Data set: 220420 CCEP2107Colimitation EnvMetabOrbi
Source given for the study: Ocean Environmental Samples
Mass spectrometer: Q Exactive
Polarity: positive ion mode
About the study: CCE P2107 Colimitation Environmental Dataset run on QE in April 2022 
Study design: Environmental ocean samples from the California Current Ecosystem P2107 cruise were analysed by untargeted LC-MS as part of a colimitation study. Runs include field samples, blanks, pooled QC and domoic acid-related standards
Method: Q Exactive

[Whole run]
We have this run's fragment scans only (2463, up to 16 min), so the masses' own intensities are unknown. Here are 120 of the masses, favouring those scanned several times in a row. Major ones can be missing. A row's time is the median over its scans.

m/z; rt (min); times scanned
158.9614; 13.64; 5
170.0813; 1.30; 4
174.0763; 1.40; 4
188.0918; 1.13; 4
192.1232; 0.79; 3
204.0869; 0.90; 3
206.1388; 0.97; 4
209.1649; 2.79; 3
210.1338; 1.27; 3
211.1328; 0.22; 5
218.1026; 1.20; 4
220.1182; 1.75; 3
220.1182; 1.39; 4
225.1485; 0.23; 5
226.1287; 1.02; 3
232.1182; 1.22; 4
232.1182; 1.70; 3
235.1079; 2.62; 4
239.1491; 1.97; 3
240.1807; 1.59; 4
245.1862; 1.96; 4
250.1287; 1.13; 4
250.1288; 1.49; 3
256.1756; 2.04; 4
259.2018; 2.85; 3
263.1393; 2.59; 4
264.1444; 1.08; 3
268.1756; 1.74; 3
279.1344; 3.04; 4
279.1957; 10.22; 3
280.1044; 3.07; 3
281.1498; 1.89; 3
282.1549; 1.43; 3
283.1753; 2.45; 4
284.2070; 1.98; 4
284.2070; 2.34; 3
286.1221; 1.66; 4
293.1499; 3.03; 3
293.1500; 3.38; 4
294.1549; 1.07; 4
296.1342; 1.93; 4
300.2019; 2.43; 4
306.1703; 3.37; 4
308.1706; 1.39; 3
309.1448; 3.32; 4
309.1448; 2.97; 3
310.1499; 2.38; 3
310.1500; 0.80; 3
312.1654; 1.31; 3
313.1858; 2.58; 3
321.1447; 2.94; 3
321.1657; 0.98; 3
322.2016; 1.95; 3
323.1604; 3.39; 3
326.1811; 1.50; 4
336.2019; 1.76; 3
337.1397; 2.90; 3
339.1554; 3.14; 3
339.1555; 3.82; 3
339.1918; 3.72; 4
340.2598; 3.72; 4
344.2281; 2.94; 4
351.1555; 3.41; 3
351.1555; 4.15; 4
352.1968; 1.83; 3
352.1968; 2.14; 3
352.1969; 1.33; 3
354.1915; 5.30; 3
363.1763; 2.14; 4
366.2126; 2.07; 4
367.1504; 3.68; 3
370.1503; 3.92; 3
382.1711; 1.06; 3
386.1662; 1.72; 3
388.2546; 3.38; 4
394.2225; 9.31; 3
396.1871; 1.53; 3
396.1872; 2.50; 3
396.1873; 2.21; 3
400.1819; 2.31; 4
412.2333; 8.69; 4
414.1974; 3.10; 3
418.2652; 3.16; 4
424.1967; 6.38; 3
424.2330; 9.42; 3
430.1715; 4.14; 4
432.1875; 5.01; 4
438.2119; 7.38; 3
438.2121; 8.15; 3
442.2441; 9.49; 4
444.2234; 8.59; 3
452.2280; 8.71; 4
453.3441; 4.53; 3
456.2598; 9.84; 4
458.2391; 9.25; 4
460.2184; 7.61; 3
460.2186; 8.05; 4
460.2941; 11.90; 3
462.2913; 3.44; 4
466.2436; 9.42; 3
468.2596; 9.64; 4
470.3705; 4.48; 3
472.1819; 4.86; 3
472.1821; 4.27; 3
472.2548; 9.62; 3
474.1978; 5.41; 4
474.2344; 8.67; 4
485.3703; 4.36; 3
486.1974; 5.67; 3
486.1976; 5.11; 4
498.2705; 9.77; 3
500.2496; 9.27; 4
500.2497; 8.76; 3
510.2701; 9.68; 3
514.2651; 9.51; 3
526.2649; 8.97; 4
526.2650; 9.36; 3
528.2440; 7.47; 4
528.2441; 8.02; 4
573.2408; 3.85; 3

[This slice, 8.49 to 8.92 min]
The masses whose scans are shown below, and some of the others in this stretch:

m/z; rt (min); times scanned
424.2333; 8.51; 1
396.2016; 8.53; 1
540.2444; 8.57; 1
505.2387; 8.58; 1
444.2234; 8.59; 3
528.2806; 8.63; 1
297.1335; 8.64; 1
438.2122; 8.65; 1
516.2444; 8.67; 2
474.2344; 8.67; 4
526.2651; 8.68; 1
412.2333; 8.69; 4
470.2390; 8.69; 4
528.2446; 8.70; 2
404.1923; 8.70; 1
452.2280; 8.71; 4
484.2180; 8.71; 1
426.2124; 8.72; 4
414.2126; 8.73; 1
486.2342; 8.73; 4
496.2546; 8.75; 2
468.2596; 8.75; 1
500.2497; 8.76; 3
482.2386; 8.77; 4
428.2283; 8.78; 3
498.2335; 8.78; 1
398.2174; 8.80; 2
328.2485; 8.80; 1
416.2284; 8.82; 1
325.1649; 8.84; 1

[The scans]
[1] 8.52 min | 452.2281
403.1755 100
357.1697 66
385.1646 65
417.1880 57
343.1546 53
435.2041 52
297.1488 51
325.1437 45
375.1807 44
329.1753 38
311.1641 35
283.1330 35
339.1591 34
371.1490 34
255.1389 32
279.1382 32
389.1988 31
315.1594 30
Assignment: C23H34NO8+; most likely C23H30O8 as [M+NH4]+. No structure assigned. Confidence 0.97. Likely class: Prenol lipids.
Peak assignments:
  m/z 255.1389 C17H19O2+ loss of C6H15NO6
  m/z 311.1641 C20H23O3+
  m/z 315.1594 C19H23O4+ loss of C4H11NO4
  m/z 325.1437 C20H21O4+
  m/z 329.1753 C20H25O4+ loss of C3H9NO4
  m/z 339.1591 C21H23O4+
  m/z 343.1546 C20H23O5+
  m/z 357.1697 C21H25O5+
  m/z 371.1490 C21H23O6+
  m/z 375.1807 C21H27O6+ loss of C2H7NO2
  m/z 385.1646 C22H25O6+
  m/z 403.1755 C22H27O7+

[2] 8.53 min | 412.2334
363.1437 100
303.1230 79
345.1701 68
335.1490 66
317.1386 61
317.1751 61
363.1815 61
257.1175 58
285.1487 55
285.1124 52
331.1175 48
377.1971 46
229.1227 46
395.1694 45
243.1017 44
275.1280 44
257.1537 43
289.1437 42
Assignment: C21H34NO7+; most likely C21H30O7 as [M+NH4]+. No structure assigned. Confidence 0.94.
Peak assignments:
  m/z 285.1487 C18H21O3+
  m/z 317.1386 C18H21O5+
  m/z 317.1751 C19H25O4+
  m/z 335.1490 C18H23O6+
  m/z 345.1701 C20H25O5+
  m/z 363.1815 C20H27O6+
  m/z 377.1971 C21H29O6+ loss of H2O + NH3

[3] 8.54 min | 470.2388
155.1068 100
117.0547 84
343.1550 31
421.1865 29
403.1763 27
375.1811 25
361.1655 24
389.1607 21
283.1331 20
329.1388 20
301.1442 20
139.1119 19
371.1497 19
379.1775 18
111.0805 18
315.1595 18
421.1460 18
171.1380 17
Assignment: C23H36NO9+; most likely C23H32O9 as [M+NH4]+. No structure assigned. Confidence 0.97.
Peak assignments:
  m/z 111.0805 C7H11O+
  m/z 117.0547 C5H9O3+
  m/z 139.1119 C9H15O+
  m/z 155.1068 C9H15O2+
  m/z 171.1380 C10H19O2+
  m/z 343.1550 C20H23O5+
  m/z 361.1655 C20H25O6+
  m/z 371.1497 C21H23O6+
  m/z 375.1811 C21H27O6+
  m/z 379.1775 C23H25NO4+•
  m/z 389.1607 C21H25O7+
  m/z 403.1763 C22H27O7+
  m/z 421.1865 C22H29O8+

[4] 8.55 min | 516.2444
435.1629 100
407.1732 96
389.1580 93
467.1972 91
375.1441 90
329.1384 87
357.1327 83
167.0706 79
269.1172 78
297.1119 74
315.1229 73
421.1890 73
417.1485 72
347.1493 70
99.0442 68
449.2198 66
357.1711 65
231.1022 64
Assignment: Ion formula probably C24H38NO11+. This ion alone may not settle the call.

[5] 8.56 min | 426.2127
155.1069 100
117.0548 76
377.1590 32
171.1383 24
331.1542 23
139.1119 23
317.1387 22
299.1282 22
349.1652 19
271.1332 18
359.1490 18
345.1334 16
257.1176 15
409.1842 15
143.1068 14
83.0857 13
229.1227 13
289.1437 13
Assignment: C21H32NO8+; most likely C21H28O8 as [M+NH4]+. No structure assigned. Confidence 0.96.
Peak assignments:
  m/z 83.0857 C6H11+
  m/z 117.0548 C5H9O3+
  m/z 139.1119 C9H15O+
  m/z 143.1068 C8H15O2+
  m/z 155.1069 C9H15O2+
  m/z 171.1383 C10H19O2+
  m/z 229.1227 C15H17O2+ loss of C6H15NO6
  m/z 289.1437 C17H21O4+ loss of C4H11NO4
  m/z 299.1282 C18H19O4+
  m/z 317.1387 C18H21O5+
  m/z 331.1542 C19H23O5+
  m/z 345.1334 C19H21O6+
  m/z 349.1652 C19H25O6+ loss of C2H7NO2
  m/z 359.1490 C20H23O6+
  m/z 377.1590 C20H25O7+

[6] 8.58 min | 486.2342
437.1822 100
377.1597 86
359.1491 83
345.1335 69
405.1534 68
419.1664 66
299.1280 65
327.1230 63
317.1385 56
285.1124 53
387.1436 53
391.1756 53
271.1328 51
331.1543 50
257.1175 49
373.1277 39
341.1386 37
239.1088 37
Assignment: C23H36NO10+; most likely C23H32O10 as [M+NH4]+. No structure assigned. Confidence 0.96.
Peak assignments:
  m/z 257.1175 C16H17O3+
  m/z 341.1386 C20H21O5+
  m/z 359.1491 C20H23O6+
  m/z 373.1277 C20H21O7+
  m/z 377.1597 C20H25O7+
  m/z 387.1436 C21H23O7+
  m/z 391.1756 C21H27O7+
  m/z 437.1822 C22H29O9+

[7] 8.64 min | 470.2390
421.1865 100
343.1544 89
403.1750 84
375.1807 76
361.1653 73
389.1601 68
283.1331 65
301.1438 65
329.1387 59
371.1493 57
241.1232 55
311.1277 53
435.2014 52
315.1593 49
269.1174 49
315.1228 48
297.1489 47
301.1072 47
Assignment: C23H36NO9+; most likely C23H32O9 as [M+NH4]+. No structure assigned. Confidence 0.99.
Peak assignments:
  m/z 241.1232 C16H17O2+
  m/z 343.1544 C20H23O5+
  m/z 361.1653 C20H25O6+
  m/z 371.1493 C21H23O6+
  m/z 375.1807 C21H27O6+
  m/z 389.1601 C21H25O7+
  m/z 403.1750 C22H27O7+
  m/z 421.1865 C22H29O8+
  m/z 435.2014 C23H31O8+ loss of H2O + NH3

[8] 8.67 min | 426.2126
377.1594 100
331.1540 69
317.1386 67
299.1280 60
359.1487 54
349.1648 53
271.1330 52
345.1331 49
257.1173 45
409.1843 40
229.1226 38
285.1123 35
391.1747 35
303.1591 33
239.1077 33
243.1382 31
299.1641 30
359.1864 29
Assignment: C21H32NO8+; most likely C21H28O8 as [M+NH4]+. No structure assigned. Confidence 0.99.
Peak assignments:
  m/z 229.1226 C15H17O2+ loss of C6H15NO6
  m/z 243.1382 C16H19O2+ loss of C5H13NO6
  m/z 299.1280 C18H19O4+
  m/z 299.1641 C19H23O3+
  m/z 303.1591 C18H23O4+ loss of C3H9NO4
  m/z 317.1386 C18H21O5+
  m/z 331.1540 C19H23O5+
  m/z 345.1331 C19H21O6+
  m/z 349.1648 C19H25O6+ loss of C2H7NO2
  m/z 359.1487 C20H23O6+
  m/z 377.1594 C20H25O7+
  m/z 391.1747 C21H27O7+ loss of H2O + NH3

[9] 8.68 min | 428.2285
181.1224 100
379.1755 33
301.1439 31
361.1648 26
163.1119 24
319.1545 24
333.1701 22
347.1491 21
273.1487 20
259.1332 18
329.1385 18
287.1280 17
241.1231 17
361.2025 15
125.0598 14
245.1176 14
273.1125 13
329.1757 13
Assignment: C21H34NO8+; most likely C21H30O8 as [M+NH4]+. No structure assigned. Confidence 0.98.
Peak assignments:
  m/z 125.0598 C7H9O2+
  m/z 163.1119 C11H15O+
  m/z 181.1224 C11H17O2+
  m/z 301.1439 C18H21O4+
  m/z 319.1545 C18H23O5+
  m/z 329.1385 C19H21O5+
  m/z 329.1757 C20H25O4+
  m/z 333.1701 C19H25O5+
  m/z 347.1491 C19H23O6+
  m/z 361.1648 C20H25O6+
  m/z 379.1755 C20H27O7+

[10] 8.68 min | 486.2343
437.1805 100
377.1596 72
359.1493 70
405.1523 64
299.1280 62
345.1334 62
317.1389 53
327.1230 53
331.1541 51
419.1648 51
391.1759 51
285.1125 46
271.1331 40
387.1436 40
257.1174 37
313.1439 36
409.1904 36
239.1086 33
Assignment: C23H36NO10+; most likely C23H32O10 as [M+NH4]+. No structure assigned. Confidence 0.96.
Peak assignments:
  m/z 257.1174 C16H17O3+
  m/z 359.1493 C20H23O6+
  m/z 377.1596 C20H25O7+
  m/z 387.1436 C21H23O7+
  m/z 391.1759 C21H27O7+
  m/z 437.1805 C22H29O9+

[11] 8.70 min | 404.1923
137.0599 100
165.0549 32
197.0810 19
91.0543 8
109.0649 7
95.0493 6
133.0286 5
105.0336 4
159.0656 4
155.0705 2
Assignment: Ion formula probably C18H30NO9+. Confidence 0.56.
Peak assignments:
  m/z 91.0543 C7H7+
  m/z 95.0493 C6H7O+
  m/z 109.0649 C7H9O+
  m/z 133.0286 C8H5O2+
  m/z 137.0599 C8H9O2+
  m/z 165.0549 C9H9O3+
  m/z 197.0810 C10H13O4+

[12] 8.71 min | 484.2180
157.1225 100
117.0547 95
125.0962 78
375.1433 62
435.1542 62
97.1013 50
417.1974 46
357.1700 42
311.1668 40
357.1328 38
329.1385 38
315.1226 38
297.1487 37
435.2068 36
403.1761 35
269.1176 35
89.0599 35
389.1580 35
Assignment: Ion formula probably C23H34NO10+. This spectrum alone may not be enough to confirm it. Confidence 0.77.
Peak assignments:
  m/z 89.0599 C4H9O2+
  m/z 97.1013 C7H13+
  m/z 117.0547 C5H9O3+
  m/z 125.0962 C8H13O+
  m/z 157.1225 C9H17O2+
  m/z 357.1328 C20H21O6+
  m/z 357.1700 C21H25O5+
  m/z 375.1433 C20H23O7+
  m/z 403.1761 C22H27O7+

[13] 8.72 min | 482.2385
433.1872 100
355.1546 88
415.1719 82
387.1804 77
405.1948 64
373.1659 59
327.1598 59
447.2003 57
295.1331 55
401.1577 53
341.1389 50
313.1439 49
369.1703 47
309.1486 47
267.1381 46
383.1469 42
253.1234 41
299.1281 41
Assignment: C24H36NO9+; most likely C24H32O9 as [M+NH4]+. No structure assigned.

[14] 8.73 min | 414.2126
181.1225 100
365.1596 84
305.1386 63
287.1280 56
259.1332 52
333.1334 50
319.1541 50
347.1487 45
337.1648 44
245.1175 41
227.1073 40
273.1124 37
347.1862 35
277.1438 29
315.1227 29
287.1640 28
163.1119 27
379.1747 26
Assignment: C20H32NO8+; most likely C20H28O8 as [M+NH4]+. No structure assigned. Confidence 0.99.
Peak assignments:
  m/z 163.1119 C11H15O+
  m/z 181.1225 C11H17O2+
  m/z 227.1073 C15H15O2+
  m/z 277.1438 C16H21O4+ loss of C4H11NO4
  m/z 287.1280 C17H19O4+
  m/z 287.1640 C18H23O3+
  m/z 305.1386 C17H21O5+
  m/z 315.1227 C18H19O5+
  m/z 319.1541 C18H23O5+
  m/z 333.1334 C18H21O6+
  m/z 337.1648 C18H25O6+ loss of C2H7NO2
  m/z 347.1487 C19H23O6+
  m/z 365.1596 C19H25O7+
  m/z 379.1747 C20H27O7+ loss of H2O + NH3

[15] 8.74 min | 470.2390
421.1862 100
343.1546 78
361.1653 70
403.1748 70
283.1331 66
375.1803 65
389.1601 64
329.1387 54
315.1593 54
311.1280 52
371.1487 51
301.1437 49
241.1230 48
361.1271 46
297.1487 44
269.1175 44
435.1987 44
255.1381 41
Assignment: C23H36NO9+; most likely C23H32O9 as [M+NH4]+. No structure assigned. Confidence 0.98.
Peak assignments:
  m/z 241.1230 C16H17O2+
  m/z 255.1381 C17H19O2+
  m/z 343.1546 C20H23O5+
  m/z 361.1653 C20H25O6+
  m/z 371.1487 C21H23O6+
  m/z 375.1803 C21H27O6+
  m/z 389.1601 C21H25O7+
  m/z 403.1748 C22H27O7+
  m/z 421.1862 C22H29O8+

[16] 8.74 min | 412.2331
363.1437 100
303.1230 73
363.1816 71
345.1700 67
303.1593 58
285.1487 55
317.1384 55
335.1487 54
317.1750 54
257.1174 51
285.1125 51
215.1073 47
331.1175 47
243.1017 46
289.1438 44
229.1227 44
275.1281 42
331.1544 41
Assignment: C21H34NO7+; most likely C21H30O7 as [M+NH4]+. No structure assigned. Confidence 0.93.
Peak assignments:
  m/z 215.1073 C14H15O2+
  m/z 285.1487 C18H21O3+
  m/z 303.1593 C18H23O4+
  m/z 317.1384 C18H21O5+
  m/z 317.1750 C19H25O4+
  m/z 331.1544 C19H23O5+
  m/z 335.1487 C18H23O6+
  m/z 345.1700 C20H25O5+
  m/z 363.1816 C20H27O6+

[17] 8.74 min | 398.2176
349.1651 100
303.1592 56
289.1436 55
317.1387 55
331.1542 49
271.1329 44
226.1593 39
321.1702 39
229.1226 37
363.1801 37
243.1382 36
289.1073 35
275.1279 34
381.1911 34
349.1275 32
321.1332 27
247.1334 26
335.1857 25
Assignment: C20H32NO7+; most likely C20H28O7 as [M+NH4]+. No structure assigned. Confidence 0.95.
Peak assignments:
  m/z 247.1334 C15H19O3+ loss of C5H13NO4
  m/z 271.1329 C17H19O3+
  m/z 289.1436 C17H21O4+
  m/z 303.1592 C18H23O4+
  m/z 317.1387 C18H21O5+
  m/z 321.1332 C17H21O6+
  m/z 321.1702 C18H25O5+ loss of C2H7NO2
  m/z 331.1542 C19H23O5+
  m/z 335.1857 C19H27O5+ loss of CH5NO2
  m/z 349.1651 C19H25O6+
  m/z 363.1801 C20H27O6+ loss of H2O + NH3
  m/z 381.1911 C20H29O7+ loss of NH3

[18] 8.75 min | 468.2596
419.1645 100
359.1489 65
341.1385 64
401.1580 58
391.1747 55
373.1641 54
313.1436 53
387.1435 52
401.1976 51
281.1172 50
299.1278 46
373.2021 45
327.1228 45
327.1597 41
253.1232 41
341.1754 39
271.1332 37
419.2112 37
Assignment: C24H38NO8+; most likely C24H34O8 as [M+NH4]+. No structure assigned. Much of the strong signal is not assigned to this ion.

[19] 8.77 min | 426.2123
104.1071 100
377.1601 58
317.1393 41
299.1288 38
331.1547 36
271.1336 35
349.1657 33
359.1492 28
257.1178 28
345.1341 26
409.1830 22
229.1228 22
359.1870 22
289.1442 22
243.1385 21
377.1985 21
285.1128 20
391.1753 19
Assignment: The ion is C21H32NO8+. Confidence 0.97.
Peak assignments:
  m/z 229.1228 C15H17O2+ loss of C6H15NO6
  m/z 243.1385 C16H19O2+ loss of C5H13NO6
  m/z 289.1442 C17H21O4+ loss of C4H11NO4
  m/z 299.1288 C18H19O4+
  m/z 317.1393 C18H21O5+
  m/z 331.1547 C19H23O5+
  m/z 345.1341 C19H21O6+
  m/z 349.1657 C19H25O6+ loss of C2H7NO2
  m/z 359.1492 C20H23O6+
  m/z 377.1601 C20H25O7+
  m/z 391.1753 C21H27O7+ loss of H2O + NH3

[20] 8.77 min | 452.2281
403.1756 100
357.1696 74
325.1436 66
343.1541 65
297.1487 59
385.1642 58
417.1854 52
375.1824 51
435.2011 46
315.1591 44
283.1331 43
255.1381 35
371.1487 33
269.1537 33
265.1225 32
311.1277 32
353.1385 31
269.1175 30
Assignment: C23H34NO8+; most likely C23H30O8 as [M+NH4]+. No structure assigned. Confidence 0.96. Likely class: Prenol lipids.
Peak assignments:
  m/z 255.1381 C17H19O2+ loss of C6H15NO6
  m/z 269.1537 C18H21O2+ loss of C5H13NO6
  m/z 315.1591 C19H23O4+ loss of C4H11NO4
  m/z 325.1436 C20H21O4+
  m/z 343.1541 C20H23O5+
  m/z 353.1385 C21H21O5+
  m/z 357.1696 C21H25O5+
  m/z 371.1487 C21H23O6+
  m/z 385.1642 C22H25O6+
  m/z 403.1756 C22H27O7+
  m/z 435.2011 C23H31O8+ loss of NH3

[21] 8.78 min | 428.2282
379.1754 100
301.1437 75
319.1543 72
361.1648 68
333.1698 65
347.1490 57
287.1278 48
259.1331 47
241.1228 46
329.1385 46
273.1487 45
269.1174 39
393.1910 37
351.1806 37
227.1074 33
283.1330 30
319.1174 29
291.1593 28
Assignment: C21H34NO8+; most likely C21H30O8 as [M+NH4]+. No structure assigned. Confidence 1.00.
Peak assignments:
  m/z 227.1074 C15H15O2+
  m/z 283.1330 C18H19O3+
  m/z 291.1593 C17H23O4+ loss of C4H11NO4
  m/z 301.1437 C18H21O4+
  m/z 319.1543 C18H23O5+
  m/z 329.1385 C19H21O5+
  m/z 333.1698 C19H25O5+
  m/z 347.1490 C19H23O6+
  m/z 351.1806 C19H27O6+ loss of C2H7NO2
  m/z 361.1648 C20H25O6+
  m/z 379.1754 C20H27O7+
  m/z 393.1910 C21H29O7+ loss of H2O + NH3

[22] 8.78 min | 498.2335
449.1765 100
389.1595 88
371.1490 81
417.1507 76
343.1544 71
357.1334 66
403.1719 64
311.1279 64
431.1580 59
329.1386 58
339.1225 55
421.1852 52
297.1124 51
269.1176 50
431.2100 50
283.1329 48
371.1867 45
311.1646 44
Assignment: Ion formula probably C24H36NO10+.

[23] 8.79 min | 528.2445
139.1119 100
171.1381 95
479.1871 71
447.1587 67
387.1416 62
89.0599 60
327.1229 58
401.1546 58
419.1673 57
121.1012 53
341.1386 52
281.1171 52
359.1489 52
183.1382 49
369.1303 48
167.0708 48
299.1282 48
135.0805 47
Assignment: Ion formula probably C25H38NO11+. A better scan would help confirm this. Confidence 0.74.
Peak assignments:
  m/z 89.0599 C4H9O2+
  m/z 121.1012 C9H13+
  m/z 135.0805 C9H11O+
  m/z 139.1119 C9H15O+
  m/z 167.0708 C9H11O3+
  m/z 171.1381 C10H19O2+
  m/z 183.1382 C11H19O2+
  m/z 281.1171 C18H17O3+

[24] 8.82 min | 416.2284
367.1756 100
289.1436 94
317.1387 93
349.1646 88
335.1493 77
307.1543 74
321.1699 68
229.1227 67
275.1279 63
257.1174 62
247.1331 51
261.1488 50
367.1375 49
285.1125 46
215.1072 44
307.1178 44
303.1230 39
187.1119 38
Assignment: C20H34NO8+; most likely C20H30O8 as [M+NH4]+. No structure assigned. Confidence 0.97.
Peak assignments:
  m/z 187.1119 C13H15O+
  m/z 215.1072 C14H15O2+
  m/z 285.1125 C17H17O4+
  m/z 289.1436 C17H21O4+
  m/z 303.1230 C17H19O5+
  m/z 307.1543 C17H23O5+
  m/z 317.1387 C18H21O5+
  m/z 321.1699 C18H25O5+
  m/z 335.1493 C18H23O6+
  m/z 349.1646 C19H25O6+
  m/z 367.1756 C19H27O7+

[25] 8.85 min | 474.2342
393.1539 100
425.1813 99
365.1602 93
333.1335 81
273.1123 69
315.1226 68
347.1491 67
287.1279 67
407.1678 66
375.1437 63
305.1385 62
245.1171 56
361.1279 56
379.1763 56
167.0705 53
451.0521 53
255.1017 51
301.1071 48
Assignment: Ion formula probably C22H36NO10+. Confidence 0.69.
Peak assignments:
  m/z 167.0705 C9H11O3+
  m/z 245.1171 C15H17O3+
  m/z 255.1017 C16H15O3+
  m/z 347.1491 C19H23O6+
  m/z 361.1279 C19H21O7+
  m/z 365.1602 C19H25O7+
  m/z 375.1437 C20H23O7+
  m/z 379.1763 C20H27O7+
  m/z 393.1539 C20H25O8+
  m/z 425.1813 C21H29O9+

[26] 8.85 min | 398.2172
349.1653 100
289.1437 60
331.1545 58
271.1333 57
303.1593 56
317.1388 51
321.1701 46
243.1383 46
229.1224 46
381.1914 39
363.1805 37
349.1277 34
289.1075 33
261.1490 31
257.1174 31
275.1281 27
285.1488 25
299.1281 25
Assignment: C20H32NO7+; most likely C20H28O7 as [M+NH4]+. No structure assigned. Confidence 0.95.
Peak assignments:
  m/z 261.1490 C16H21O3+ loss of C4H11NO4
  m/z 271.1333 C17H19O3+
  m/z 285.1488 C18H21O3+
  m/z 289.1437 C17H21O4+
  m/z 299.1281 C18H19O4+
  m/z 303.1593 C18H23O4+
  m/z 317.1388 C18H21O5+
  m/z 321.1701 C18H25O5+ loss of C2H7NO2
  m/z 331.1545 C19H23O5+
  m/z 349.1653 C19H25O6+
  m/z 363.1805 C20H27O6+ loss of H2O + NH3
  m/z 381.1914 C20H29O7+ loss of NH3

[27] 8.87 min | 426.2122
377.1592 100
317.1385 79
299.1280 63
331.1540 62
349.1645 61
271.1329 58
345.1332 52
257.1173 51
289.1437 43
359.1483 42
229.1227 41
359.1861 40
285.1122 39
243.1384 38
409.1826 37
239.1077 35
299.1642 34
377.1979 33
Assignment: C21H32NO8+; most likely C21H28O8 as [M+NH4]+. No structure assigned. Confidence 0.99.
Peak assignments:
  m/z 229.1227 C15H17O2+ loss of C6H15NO6
  m/z 243.1384 C16H19O2+ loss of C5H13NO6
  m/z 289.1437 C17H21O4+ loss of C4H11NO4
  m/z 299.1280 C18H19O4+
  m/z 299.1642 C19H23O3+
  m/z 317.1385 C18H21O5+
  m/z 331.1540 C19H23O5+
  m/z 345.1332 C19H21O6+
  m/z 349.1645 C19H25O6+ loss of C2H7NO2
  m/z 359.1483 C20H23O6+
  m/z 377.1592 C20H25O7+

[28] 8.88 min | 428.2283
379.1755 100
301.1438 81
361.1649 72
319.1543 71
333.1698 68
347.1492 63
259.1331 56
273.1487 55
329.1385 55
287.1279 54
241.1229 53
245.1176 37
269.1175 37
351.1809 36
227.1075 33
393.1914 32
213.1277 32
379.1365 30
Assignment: C21H34NO8+; most likely C21H30O8 as [M+NH4]+. No structure assigned. Confidence 0.99.
Peak assignments:
  m/z 213.1277 C15H17O+
  m/z 227.1075 C15H15O2+
  m/z 301.1438 C18H21O4+
  m/z 319.1543 C18H23O5+
  m/z 329.1385 C19H21O5+
  m/z 333.1698 C19H25O5+
  m/z 347.1492 C19H23O6+
  m/z 351.1809 C19H27O6+ loss of C2H7NO2
  m/z 361.1649 C20H25O6+
  m/z 379.1755 C20H27O7+
  m/z 393.1914 C21H29O7+ loss of H2O + NH3

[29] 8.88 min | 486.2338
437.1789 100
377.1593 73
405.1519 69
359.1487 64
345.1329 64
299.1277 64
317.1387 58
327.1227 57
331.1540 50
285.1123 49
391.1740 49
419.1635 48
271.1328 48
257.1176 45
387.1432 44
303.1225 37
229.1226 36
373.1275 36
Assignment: C23H36NO10+; most likely C23H32O10 as [M+NH4]+. No structure assigned.

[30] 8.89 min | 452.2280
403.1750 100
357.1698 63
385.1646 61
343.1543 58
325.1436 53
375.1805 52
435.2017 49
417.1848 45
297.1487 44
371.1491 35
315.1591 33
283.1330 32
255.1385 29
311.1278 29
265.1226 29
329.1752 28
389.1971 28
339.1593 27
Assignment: C23H34NO8+; most likely C23H30O8 as [M+NH4]+. No structure assigned. Confidence 0.96. Likely class: Prenol lipids.
Peak assignments:
  m/z 255.1385 C17H19O2+ loss of C6H15NO6
  m/z 315.1591 C19H23O4+ loss of C4H11NO4
  m/z 325.1436 C20H21O4+
  m/z 329.1752 C20H25O4+ loss of C3H9NO4
  m/z 339.1593 C21H23O4+
  m/z 343.1543 C20H23O5+
  m/z 357.1698 C21H25O5+
  m/z 371.1491 C21H23O6+
  m/z 375.1805 C21H27O6+ loss of C2H7NO2
  m/z 385.1646 C22H25O6+
  m/z 389.1971 C22H29O6+ loss of CH5NO2
  m/z 403.1750 C22H27O7+
  m/z 435.2017 C23H31O8+ loss of NH3

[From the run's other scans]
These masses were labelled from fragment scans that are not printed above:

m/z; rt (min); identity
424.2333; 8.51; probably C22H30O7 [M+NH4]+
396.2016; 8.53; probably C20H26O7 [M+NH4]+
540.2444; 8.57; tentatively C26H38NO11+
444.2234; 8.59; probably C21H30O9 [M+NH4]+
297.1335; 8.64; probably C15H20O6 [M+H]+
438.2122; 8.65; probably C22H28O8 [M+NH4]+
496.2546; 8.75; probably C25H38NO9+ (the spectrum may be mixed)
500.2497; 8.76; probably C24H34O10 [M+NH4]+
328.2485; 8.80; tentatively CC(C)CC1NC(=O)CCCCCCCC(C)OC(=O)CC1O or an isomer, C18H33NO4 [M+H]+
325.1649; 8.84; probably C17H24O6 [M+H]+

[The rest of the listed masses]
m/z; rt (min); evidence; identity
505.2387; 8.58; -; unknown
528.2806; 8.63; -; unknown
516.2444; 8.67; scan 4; tentatively C24H38NO11+
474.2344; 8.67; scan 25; tentatively C22H36NO10+
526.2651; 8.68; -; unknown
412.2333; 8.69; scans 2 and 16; probably C21H30O7 [M+NH4]+
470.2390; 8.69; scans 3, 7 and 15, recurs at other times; probably C23H32O9 [M+NH4]+ (perhaps background, or a peak's tail)
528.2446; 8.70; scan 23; tentatively C25H38NO11+
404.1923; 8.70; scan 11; tentatively C18H30NO9+
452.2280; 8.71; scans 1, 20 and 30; probably C23H30O8 [M+NH4]+
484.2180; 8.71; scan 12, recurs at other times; tentatively C23H34NO10+ (perhaps background, or a peak's tail)
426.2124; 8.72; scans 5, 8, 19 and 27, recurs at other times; probably C21H28O8 [M+NH4]+ (perhaps background, or a peak's tail)
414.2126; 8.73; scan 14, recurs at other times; probably C20H28O8 [M+NH4]+ (perhaps background, or a peak's tail)
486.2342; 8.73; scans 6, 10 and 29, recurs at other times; probably C23H32O10 [M+NH4]+ (perhaps background, or a peak's tail)
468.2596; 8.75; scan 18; probably C24H34O8 [M+NH4]+ (the spectrum may be mixed)
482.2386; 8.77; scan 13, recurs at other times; probably C24H32O9 [M+NH4]+ (perhaps background, or a peak's tail)
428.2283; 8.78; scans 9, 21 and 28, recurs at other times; probably C21H30O8 [M+NH4]+ (perhaps background, or a peak's tail)
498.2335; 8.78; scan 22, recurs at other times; tentatively C24H36NO10+ (perhaps background, or a peak's tail)
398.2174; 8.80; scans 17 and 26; probably C20H28O7 [M+NH4]+
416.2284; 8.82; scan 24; probably C20H30O8 [M+NH4]+